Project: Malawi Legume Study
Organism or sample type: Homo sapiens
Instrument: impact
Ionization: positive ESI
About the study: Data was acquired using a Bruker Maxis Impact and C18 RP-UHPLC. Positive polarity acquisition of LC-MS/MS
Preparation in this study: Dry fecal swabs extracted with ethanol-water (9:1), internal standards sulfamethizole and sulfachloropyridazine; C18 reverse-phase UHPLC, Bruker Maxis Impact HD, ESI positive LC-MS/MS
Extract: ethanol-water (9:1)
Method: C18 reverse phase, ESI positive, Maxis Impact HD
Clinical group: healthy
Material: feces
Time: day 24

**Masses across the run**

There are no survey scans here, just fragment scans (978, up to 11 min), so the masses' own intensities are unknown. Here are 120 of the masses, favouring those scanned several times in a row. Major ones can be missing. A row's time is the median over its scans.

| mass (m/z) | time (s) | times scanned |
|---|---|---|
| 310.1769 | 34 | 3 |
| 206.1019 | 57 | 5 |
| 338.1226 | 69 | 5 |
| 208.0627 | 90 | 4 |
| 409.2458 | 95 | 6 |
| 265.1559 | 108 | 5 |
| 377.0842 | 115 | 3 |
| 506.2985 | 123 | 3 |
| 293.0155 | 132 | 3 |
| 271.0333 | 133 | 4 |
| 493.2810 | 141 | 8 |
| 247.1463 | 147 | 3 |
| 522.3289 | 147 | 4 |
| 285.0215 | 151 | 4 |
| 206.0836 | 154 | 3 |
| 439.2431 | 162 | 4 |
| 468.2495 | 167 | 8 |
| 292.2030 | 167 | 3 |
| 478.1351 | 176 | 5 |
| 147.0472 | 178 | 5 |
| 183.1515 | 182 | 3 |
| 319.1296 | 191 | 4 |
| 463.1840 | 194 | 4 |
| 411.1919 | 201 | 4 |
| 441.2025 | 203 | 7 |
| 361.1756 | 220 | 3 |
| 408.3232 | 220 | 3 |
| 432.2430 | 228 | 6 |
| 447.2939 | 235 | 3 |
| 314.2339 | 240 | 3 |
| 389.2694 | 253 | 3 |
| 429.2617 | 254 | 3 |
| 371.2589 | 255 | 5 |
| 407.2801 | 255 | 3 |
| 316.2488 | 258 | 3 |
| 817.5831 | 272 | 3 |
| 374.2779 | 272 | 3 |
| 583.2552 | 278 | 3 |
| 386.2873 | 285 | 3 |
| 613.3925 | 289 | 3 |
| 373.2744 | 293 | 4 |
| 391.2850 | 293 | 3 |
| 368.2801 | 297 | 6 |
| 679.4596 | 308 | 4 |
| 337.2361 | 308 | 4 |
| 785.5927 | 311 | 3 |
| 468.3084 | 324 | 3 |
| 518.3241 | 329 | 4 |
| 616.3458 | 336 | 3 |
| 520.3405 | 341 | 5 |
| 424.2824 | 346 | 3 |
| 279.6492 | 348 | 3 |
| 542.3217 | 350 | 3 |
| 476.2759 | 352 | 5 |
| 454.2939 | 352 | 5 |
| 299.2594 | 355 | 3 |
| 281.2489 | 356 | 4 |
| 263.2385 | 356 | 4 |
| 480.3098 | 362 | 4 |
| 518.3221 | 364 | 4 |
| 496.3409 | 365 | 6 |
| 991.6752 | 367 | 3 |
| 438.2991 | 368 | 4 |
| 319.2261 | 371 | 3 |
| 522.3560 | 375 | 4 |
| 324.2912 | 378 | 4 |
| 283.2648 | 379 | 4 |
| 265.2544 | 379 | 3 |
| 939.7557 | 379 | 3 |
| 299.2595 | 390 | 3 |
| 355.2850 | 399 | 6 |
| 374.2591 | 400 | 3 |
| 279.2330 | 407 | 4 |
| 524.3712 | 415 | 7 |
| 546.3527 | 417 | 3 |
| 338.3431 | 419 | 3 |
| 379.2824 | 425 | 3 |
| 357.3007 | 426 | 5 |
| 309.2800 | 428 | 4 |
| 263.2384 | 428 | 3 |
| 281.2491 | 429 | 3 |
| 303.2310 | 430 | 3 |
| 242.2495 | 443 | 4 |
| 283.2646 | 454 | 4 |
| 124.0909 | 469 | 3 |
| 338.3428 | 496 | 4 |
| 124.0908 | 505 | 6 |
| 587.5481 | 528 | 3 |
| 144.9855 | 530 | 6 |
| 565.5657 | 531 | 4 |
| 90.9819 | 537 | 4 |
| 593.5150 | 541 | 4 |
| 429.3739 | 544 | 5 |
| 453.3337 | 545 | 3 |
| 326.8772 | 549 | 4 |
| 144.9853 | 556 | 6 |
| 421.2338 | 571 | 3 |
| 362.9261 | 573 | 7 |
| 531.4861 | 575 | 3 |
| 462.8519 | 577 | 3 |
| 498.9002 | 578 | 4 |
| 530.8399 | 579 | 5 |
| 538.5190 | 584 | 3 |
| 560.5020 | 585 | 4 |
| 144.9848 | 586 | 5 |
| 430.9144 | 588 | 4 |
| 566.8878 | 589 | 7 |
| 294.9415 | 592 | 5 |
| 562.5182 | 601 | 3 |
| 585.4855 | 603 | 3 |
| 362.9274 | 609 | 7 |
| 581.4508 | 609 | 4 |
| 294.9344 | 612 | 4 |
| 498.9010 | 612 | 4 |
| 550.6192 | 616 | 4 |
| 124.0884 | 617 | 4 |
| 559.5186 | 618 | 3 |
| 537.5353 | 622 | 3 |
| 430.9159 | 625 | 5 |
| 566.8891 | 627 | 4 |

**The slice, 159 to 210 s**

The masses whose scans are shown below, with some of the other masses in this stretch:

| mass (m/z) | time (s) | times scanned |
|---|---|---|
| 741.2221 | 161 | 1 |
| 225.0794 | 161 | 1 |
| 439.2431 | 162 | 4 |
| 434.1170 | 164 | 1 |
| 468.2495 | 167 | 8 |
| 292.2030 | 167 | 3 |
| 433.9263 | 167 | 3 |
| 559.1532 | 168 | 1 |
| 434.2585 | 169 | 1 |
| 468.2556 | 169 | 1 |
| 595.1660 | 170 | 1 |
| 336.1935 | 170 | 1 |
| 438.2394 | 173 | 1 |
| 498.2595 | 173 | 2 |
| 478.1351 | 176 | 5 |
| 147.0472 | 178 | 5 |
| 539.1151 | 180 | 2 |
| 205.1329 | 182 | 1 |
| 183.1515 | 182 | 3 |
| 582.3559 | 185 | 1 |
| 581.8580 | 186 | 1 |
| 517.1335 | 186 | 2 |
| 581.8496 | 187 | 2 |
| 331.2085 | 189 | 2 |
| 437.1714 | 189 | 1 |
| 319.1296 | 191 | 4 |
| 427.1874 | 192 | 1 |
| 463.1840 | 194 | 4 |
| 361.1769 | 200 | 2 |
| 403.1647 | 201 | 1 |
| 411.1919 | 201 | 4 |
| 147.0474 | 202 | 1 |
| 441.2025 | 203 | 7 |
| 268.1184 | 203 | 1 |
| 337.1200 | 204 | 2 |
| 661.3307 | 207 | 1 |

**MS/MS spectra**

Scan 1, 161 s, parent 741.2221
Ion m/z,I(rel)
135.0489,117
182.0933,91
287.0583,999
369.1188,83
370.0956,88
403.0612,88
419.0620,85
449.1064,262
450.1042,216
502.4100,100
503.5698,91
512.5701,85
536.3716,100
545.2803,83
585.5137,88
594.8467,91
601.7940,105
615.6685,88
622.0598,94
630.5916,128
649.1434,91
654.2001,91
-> Best ion formula, uncertain: C33H41O19+.

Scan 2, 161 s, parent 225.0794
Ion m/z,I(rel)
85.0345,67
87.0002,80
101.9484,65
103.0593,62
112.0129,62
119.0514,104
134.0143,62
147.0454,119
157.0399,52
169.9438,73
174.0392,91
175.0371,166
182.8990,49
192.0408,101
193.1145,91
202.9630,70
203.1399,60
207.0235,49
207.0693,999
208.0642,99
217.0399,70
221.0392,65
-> Neutral losses: H2O to 207.0693. Ranked ion formulas (unconfirmed): C11H14ClN2O+, score 0.15. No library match.

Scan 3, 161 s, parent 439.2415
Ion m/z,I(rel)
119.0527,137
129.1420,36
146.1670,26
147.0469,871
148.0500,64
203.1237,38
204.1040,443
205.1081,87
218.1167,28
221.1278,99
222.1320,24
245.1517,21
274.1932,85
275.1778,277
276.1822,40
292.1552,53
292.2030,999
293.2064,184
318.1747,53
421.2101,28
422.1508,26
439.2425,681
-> Best ion formula, uncertain: C25H32N3O4+. What was isolated is the M+1 isotope of that ion.

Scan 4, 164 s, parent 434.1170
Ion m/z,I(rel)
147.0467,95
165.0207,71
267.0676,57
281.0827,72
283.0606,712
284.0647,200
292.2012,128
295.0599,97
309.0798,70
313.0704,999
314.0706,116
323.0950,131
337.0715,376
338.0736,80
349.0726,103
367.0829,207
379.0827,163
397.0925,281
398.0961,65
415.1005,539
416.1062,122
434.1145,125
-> Reads as metal adduct ion. (p = 0.51)

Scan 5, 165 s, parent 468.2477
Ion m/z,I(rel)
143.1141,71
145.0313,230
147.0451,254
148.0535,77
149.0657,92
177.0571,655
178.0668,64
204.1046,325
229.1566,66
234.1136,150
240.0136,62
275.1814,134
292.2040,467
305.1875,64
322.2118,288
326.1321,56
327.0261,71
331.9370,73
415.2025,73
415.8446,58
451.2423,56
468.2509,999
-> Tentatively COc1cc(C=CC(=O)NCCCCNCCCNC(=O)C=Cc2ccc(O)cc2)ccc1O or a related isomer (C26H33N3O5, [M+H]+). (p = 0.50).
Peaks:
147.0451: C9H7O2+
229.1566: C11H21N2O3+
234.1136: C13H16NO3+
275.1814: C21H23+
305.1875: C17H25N2O3+
322.2118: C17H28N3O3+
415.2025: C26H27N2O3+
468.2509: C26H34N3O5+ (precursor)
Ranked candidates for C26H33N3O5 [M+H]+:
20% COc1cc(C=CC(=O)NCCCCNCCCNC(=O)C=Cc2ccc(O)cc2)ccc1O
9% COc1cc(C=CC(=O)NCCCNCCCCNC(=O)C=Cc2ccc(O)cc2)ccc1O
7% COc1cc(C=CC(=O)N(CCCN)CCCCNC(=O)C=Cc2ccc(O)cc2)ccc1O
5% COc1cc(C=CC(=O)N(CCCCN)CCCNC(=O)C=Cc2ccc(O)cc2)ccc1O
3% COc1cc(C=CC(=O)NCCCCNCCCNC(=O)C=Cc2cccc(O)c2)ccc1O (in silico)
56% something else

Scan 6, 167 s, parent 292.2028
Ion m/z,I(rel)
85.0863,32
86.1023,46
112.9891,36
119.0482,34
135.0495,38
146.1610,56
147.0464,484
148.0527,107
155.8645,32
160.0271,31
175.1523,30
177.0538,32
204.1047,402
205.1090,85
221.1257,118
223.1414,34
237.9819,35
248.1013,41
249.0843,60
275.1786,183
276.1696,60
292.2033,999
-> Best ion formula, uncertain: C16H26N3O2+. May be an in-source fragment.

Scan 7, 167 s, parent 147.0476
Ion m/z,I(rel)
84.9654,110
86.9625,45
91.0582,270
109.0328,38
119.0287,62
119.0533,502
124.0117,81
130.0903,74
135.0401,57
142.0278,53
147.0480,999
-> Best ion formula, uncertain: C6H11O2S+. This scan alone may not settle the call. (p = 0.55).
Peaks:
91.0582: C4H11S+
109.0328: C3H9O2S+
119.0533: C5H11OS+
147.0480: C6H11O2S+ (precursor)

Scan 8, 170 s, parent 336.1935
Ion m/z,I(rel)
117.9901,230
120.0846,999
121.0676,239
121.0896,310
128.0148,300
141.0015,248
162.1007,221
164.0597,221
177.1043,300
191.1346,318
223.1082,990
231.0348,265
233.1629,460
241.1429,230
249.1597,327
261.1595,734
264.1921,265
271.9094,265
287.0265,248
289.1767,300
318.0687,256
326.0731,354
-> Best ion formula, uncertain: C17H26N3O4+. This scan alone may not settle the call. Some main peaks are unassigned, so the spectrum may be mixed.

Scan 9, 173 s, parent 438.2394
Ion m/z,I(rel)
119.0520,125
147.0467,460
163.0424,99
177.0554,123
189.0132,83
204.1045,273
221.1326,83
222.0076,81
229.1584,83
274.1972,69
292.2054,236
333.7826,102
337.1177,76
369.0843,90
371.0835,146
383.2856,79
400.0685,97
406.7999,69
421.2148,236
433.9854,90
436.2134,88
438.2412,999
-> Best ion formula, uncertain: C25H32N3O4+.

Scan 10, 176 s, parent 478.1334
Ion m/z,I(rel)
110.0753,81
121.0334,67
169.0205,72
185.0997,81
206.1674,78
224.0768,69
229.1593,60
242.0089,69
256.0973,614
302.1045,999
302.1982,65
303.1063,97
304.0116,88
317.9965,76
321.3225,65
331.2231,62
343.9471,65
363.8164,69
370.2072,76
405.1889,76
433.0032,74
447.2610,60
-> Best ion formula, uncertain: C22H24NO11+. This scan alone may not settle the call. (p = 0.73).
Peaks:
224.0768: C7H14NO7+
229.1593: C16H21O+
256.0973: C15H14NO3+
302.1045: C16H16NO5+

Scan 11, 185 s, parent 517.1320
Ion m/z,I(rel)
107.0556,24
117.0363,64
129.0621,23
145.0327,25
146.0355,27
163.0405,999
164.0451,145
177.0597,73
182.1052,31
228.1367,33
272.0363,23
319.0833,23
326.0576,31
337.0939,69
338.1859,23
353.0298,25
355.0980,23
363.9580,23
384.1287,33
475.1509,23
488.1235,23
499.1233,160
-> Likely formula C25H24O12 ([M+H]+, ion C25H25O12+).

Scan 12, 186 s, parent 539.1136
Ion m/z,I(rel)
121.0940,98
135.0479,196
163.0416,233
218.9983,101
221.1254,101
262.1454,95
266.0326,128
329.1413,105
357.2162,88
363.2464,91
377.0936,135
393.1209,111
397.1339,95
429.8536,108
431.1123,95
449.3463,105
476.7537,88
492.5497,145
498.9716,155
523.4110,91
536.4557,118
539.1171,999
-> Best ion formula, uncertain: C25H24NaO12+. This scan alone may not settle the call.

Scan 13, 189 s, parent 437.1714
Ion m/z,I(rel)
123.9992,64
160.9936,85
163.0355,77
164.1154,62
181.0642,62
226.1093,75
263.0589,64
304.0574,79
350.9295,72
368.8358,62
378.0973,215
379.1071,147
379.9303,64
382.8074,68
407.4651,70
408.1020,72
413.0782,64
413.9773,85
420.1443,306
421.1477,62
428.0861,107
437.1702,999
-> Best ion formula, uncertain: C24H25N2O6+. This scan alone may not settle the call.

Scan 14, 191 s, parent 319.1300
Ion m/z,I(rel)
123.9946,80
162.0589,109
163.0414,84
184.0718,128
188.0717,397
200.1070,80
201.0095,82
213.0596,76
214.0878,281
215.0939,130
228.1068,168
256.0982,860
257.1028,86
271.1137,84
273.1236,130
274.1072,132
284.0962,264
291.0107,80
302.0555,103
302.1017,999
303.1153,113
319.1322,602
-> Neutral losses: NH3 to 302.1017, CH3NO to 274.1072, CH2O2 to 273.1236. Ranked ion formulas (unconfirmed): C16H19N2O5+, score 0.88. If right, neutral C16H18N2O5, [M+H]+. Under C16H19N2O5+: assigned ions: 302.1017 C16H16NO5+, 274.1072 C15H16NO4+, 273.1236 C15H17N2O3+, 256.0982 C15H14NO3+, 214.0878 C13H12NO2+, 200.1070 C13H14NO+, 188.0717 C11H10NO2+. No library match.

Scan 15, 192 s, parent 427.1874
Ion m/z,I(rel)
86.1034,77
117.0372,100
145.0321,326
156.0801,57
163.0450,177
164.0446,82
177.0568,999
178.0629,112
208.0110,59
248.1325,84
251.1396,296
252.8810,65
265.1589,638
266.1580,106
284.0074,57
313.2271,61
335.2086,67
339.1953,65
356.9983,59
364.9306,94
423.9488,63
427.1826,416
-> Tentatively COc1cc(C=CC(=O)NCCCNC(=O)C=Cc2ccc(O)c(OC)c2)ccc1O or a related isomer (C23H26N2O6, [M+H]+). (p = 0.50).
Peaks:
156.0801: C11H10N+
251.1396: C13H19N2O3+
265.1589: C19H21O+
339.1953: C22H27O3+
427.1826: C23H27N2O6+ (precursor)
Ranked candidates for C23H26N2O6 [M+H]+:
19% COc1cc(C=CC(=O)NCCCNC(=O)C=Cc2ccc(O)c(OC)c2)ccc1O
8% COc1ccc(C=CC(=O)NCCCNC(=O)C=Cc2ccc(OC)c(O)c2)cc1O
5% COc1cc(C=CC(=O)NCCCCNC(=O)C=Cc2ccc(O)c(O)c2)ccc1O (in silico)
4% COc1cc(C=CC(=O)NCCCCNC(=O)C=Cc2ccc(O)cc2O)ccc1O (in silico)
64% something else

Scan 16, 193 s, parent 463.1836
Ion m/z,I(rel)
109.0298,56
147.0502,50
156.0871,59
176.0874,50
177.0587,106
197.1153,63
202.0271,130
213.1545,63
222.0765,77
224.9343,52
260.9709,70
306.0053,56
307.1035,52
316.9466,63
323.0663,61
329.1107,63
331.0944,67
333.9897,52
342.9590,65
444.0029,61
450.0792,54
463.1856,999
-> Composition C24H28N2NaO6+; not identified further. This ion alone may not settle the call.

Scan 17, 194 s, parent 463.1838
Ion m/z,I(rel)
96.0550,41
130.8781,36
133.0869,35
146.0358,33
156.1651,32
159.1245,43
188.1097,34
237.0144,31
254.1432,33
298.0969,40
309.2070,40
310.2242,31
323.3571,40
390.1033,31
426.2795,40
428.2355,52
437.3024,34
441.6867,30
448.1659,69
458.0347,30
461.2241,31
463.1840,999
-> Best ion formula, uncertain: C24H28N2NaO6+. This ion alone may not settle the call.

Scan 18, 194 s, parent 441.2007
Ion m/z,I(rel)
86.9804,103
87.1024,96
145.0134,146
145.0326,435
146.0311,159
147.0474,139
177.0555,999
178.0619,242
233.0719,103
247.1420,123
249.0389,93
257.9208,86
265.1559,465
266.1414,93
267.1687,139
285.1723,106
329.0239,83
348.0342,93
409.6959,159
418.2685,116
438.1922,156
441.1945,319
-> Likely Diferuloyl putrescine, COc1cc(C=CC(=O)NCCCCNC(=O)C=Cc2ccc(O)c(OC)c2)ccc1O or a close isomer (C24H28N2O6, [M+H]+). (p = 0.76).
Peaks:
145.0134: C5H5O5+
177.0555: C10H9O3+
233.0719: C15H9N2O+
249.0389: C12H9O6+
265.1559: C14H21N2O3+
267.1687: C14H23N2O3+
Ranked candidates for C24H28N2O6 [M+H]+:
45% Diferuloyl putrescine, COc1cc(C=CC(=O)NCCCCNC(=O)C=Cc2ccc(O)c(OC)c2)ccc1O
11% COc1ccc(C=CC(=O)NCCCCNC(=O)C=Cc2ccc(OC)c(O)c2)cc1O
44% something else

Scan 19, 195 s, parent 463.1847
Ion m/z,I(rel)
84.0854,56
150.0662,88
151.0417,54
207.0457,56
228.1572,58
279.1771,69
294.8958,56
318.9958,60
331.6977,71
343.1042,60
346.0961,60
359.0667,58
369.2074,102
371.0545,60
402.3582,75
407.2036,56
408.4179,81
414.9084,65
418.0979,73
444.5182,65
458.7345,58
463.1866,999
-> Best ion formula, uncertain: C24H28N2NaO6+. This ion alone may not settle the call.

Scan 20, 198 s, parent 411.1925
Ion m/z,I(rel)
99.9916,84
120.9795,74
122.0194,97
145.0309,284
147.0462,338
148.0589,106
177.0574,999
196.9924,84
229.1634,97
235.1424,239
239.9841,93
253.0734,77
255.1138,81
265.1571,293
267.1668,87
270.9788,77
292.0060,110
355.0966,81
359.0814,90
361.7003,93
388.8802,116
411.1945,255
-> Likely formula C23H26N2O5 ([M+H]+, ion C23H27N2O5+). (p = 0.78).
Peaks:
235.1424: C13H19N2O2+
255.1138: C15H15N2O2+
265.1571: C19H21O+
411.1945: C23H27N2O5+ (precursor)
Ranked candidates for C23H26N2O5 [M+H]+:
44% COc1cc(C=CC(=O)NCCCCNC(=O)C=Cc2ccc(O)cc2)ccc1O
4% Coumaroyl feruloylputrescine, COc1cc(C=CC(=O)N(CCCCN)C(=O)C=Cc2ccc(O)cc2)ccc1O
52% something else

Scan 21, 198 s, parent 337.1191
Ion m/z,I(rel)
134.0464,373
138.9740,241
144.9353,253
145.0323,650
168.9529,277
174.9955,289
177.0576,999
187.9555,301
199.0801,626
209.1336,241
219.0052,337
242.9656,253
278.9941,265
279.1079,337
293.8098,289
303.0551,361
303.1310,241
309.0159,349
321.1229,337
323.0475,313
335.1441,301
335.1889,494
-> Best ion formula, uncertain: C17H18N2NaO4+. This ion alone may not settle the call.

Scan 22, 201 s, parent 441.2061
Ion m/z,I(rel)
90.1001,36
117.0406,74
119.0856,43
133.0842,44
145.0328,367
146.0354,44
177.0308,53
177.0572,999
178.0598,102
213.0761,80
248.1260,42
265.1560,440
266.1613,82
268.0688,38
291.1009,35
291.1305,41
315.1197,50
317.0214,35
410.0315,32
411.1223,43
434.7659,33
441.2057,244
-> Tentatively Diferuloyl putrescine, COc1cc(C=CC(=O)NCCCCNC(=O)C=Cc2ccc(O)c(OC)c2)ccc1O or a related isomer (C24H28N2O6, [M+H]+). This scan alone may not settle the call. (p = 0.62).
Peaks:
119.0856: C9H11+
177.0308: C8H5N2O3+
213.0761: C10H13O5+
265.1560: C14H21N2O3+
441.2057: C24H29N2O6+ (precursor)
Ranked candidates for C24H28N2O6 [M+H]+:
36% Diferuloyl putrescine, COc1cc(C=CC(=O)NCCCCNC(=O)C=Cc2ccc(O)c(OC)c2)ccc1O
13% COc1ccc(C=CC(=O)NCCCCNC(=O)C=Cc2ccc(OC)c(O)c2)cc1O
4% COc1cc(C=CC(=O)NCCCCNC(=O)C=Cc2cccc(O)c2OC)ccc1O
3% COc1cc(C=CC(=O)N(CCCCN)C(=O)C=Cc2ccc(O)c(OC)c2)ccc1O
44% something else

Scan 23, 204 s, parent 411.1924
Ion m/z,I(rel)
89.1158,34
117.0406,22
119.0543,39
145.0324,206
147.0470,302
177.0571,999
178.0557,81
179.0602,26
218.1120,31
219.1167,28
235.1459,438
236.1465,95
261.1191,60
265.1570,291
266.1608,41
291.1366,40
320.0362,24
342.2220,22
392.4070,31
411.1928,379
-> [M+H]+ of C23H26N2O5, probably COc1cc(C=CC(=O)NCCCCNC(=O)C=Cc2ccc(O)cc2)ccc1O. (p = 0.70).
Peaks:
235.1459: C13H19N2O2+
265.1570: C19H21O+
291.1366: C20H19O2+
411.1928: C23H27N2O5+ (precursor)
Ranked candidates for C23H26N2O5 [M+H]+:
70% COc1cc(C=CC(=O)NCCCCNC(=O)C=Cc2ccc(O)cc2)ccc1O
4% Coumaroyl feruloylputrescine, COc1cc(C=CC(=O)N(CCCCN)C(=O)C=Cc2ccc(O)cc2)ccc1O
26% something else

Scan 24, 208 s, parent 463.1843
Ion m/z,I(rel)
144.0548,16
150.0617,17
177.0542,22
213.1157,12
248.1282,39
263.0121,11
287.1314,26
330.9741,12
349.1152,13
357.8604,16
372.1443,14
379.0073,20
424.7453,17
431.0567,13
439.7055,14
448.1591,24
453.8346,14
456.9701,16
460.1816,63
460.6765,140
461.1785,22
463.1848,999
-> Composition C24H28N2NaO6+; not identified further. This scan alone may not settle the call.

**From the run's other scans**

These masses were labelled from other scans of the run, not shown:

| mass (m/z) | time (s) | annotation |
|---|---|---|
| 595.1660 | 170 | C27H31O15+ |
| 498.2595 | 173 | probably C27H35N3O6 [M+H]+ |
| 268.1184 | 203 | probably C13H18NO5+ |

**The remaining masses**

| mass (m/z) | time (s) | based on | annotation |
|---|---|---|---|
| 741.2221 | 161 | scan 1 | tentatively C33H41O19+ |
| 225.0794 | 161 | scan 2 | unassigned |
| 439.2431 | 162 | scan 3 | perhaps an isotope peak of C25H32N3O4+ |
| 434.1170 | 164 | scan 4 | probably a metal adduct ion |
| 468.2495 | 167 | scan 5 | tentatively COc1cc(C=CC(=O)NCCCCNCCCNC(=O)C=Cc2ccc(O)cc2)ccc1O or an isomer, C26H33N3O5 [M+H]+ |
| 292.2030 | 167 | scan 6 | tentatively C16H26N3O2+ |
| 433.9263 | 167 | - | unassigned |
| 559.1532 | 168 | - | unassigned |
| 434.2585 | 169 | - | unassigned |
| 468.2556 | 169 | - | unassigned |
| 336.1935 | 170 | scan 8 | tentatively C17H26N3O4+ (the spectrum may be mixed) |
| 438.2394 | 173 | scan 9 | tentatively C25H32N3O4+ |
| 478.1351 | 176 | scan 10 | tentatively C22H24NO11+ |
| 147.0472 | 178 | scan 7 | tentatively C6H11O2S+ |
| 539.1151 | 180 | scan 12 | tentatively C25H24NaO12+ |
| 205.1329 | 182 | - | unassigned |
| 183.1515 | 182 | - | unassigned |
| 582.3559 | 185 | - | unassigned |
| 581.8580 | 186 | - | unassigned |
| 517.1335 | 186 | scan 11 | probably C25H24O12 [M+H]+ |
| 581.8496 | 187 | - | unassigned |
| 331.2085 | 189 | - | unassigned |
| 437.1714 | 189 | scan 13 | tentatively C24H25N2O6+ |
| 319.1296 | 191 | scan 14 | unassigned |
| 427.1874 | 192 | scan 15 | tentatively COc1cc(C=CC(=O)NCCCNC(=O)C=Cc2ccc(O)c(OC)c2)ccc1O or an isomer, C23H26N2O6 [M+H]+ |
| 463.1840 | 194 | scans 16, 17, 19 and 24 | probably C24H28N2NaO6+ |
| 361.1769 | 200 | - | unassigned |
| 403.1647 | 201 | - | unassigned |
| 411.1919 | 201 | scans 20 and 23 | likely COc1cc(C=CC(=O)NCCCCNC(=O)C=Cc2ccc(O)cc2)ccc1O, C23H26N2O5 [M+H]+ |
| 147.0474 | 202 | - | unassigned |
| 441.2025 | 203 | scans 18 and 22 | likely Diferuloyl putrescine or an isomer, C24H28N2O6 [M+H]+ |
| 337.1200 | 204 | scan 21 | tentatively C17H18N2NaO4+ |
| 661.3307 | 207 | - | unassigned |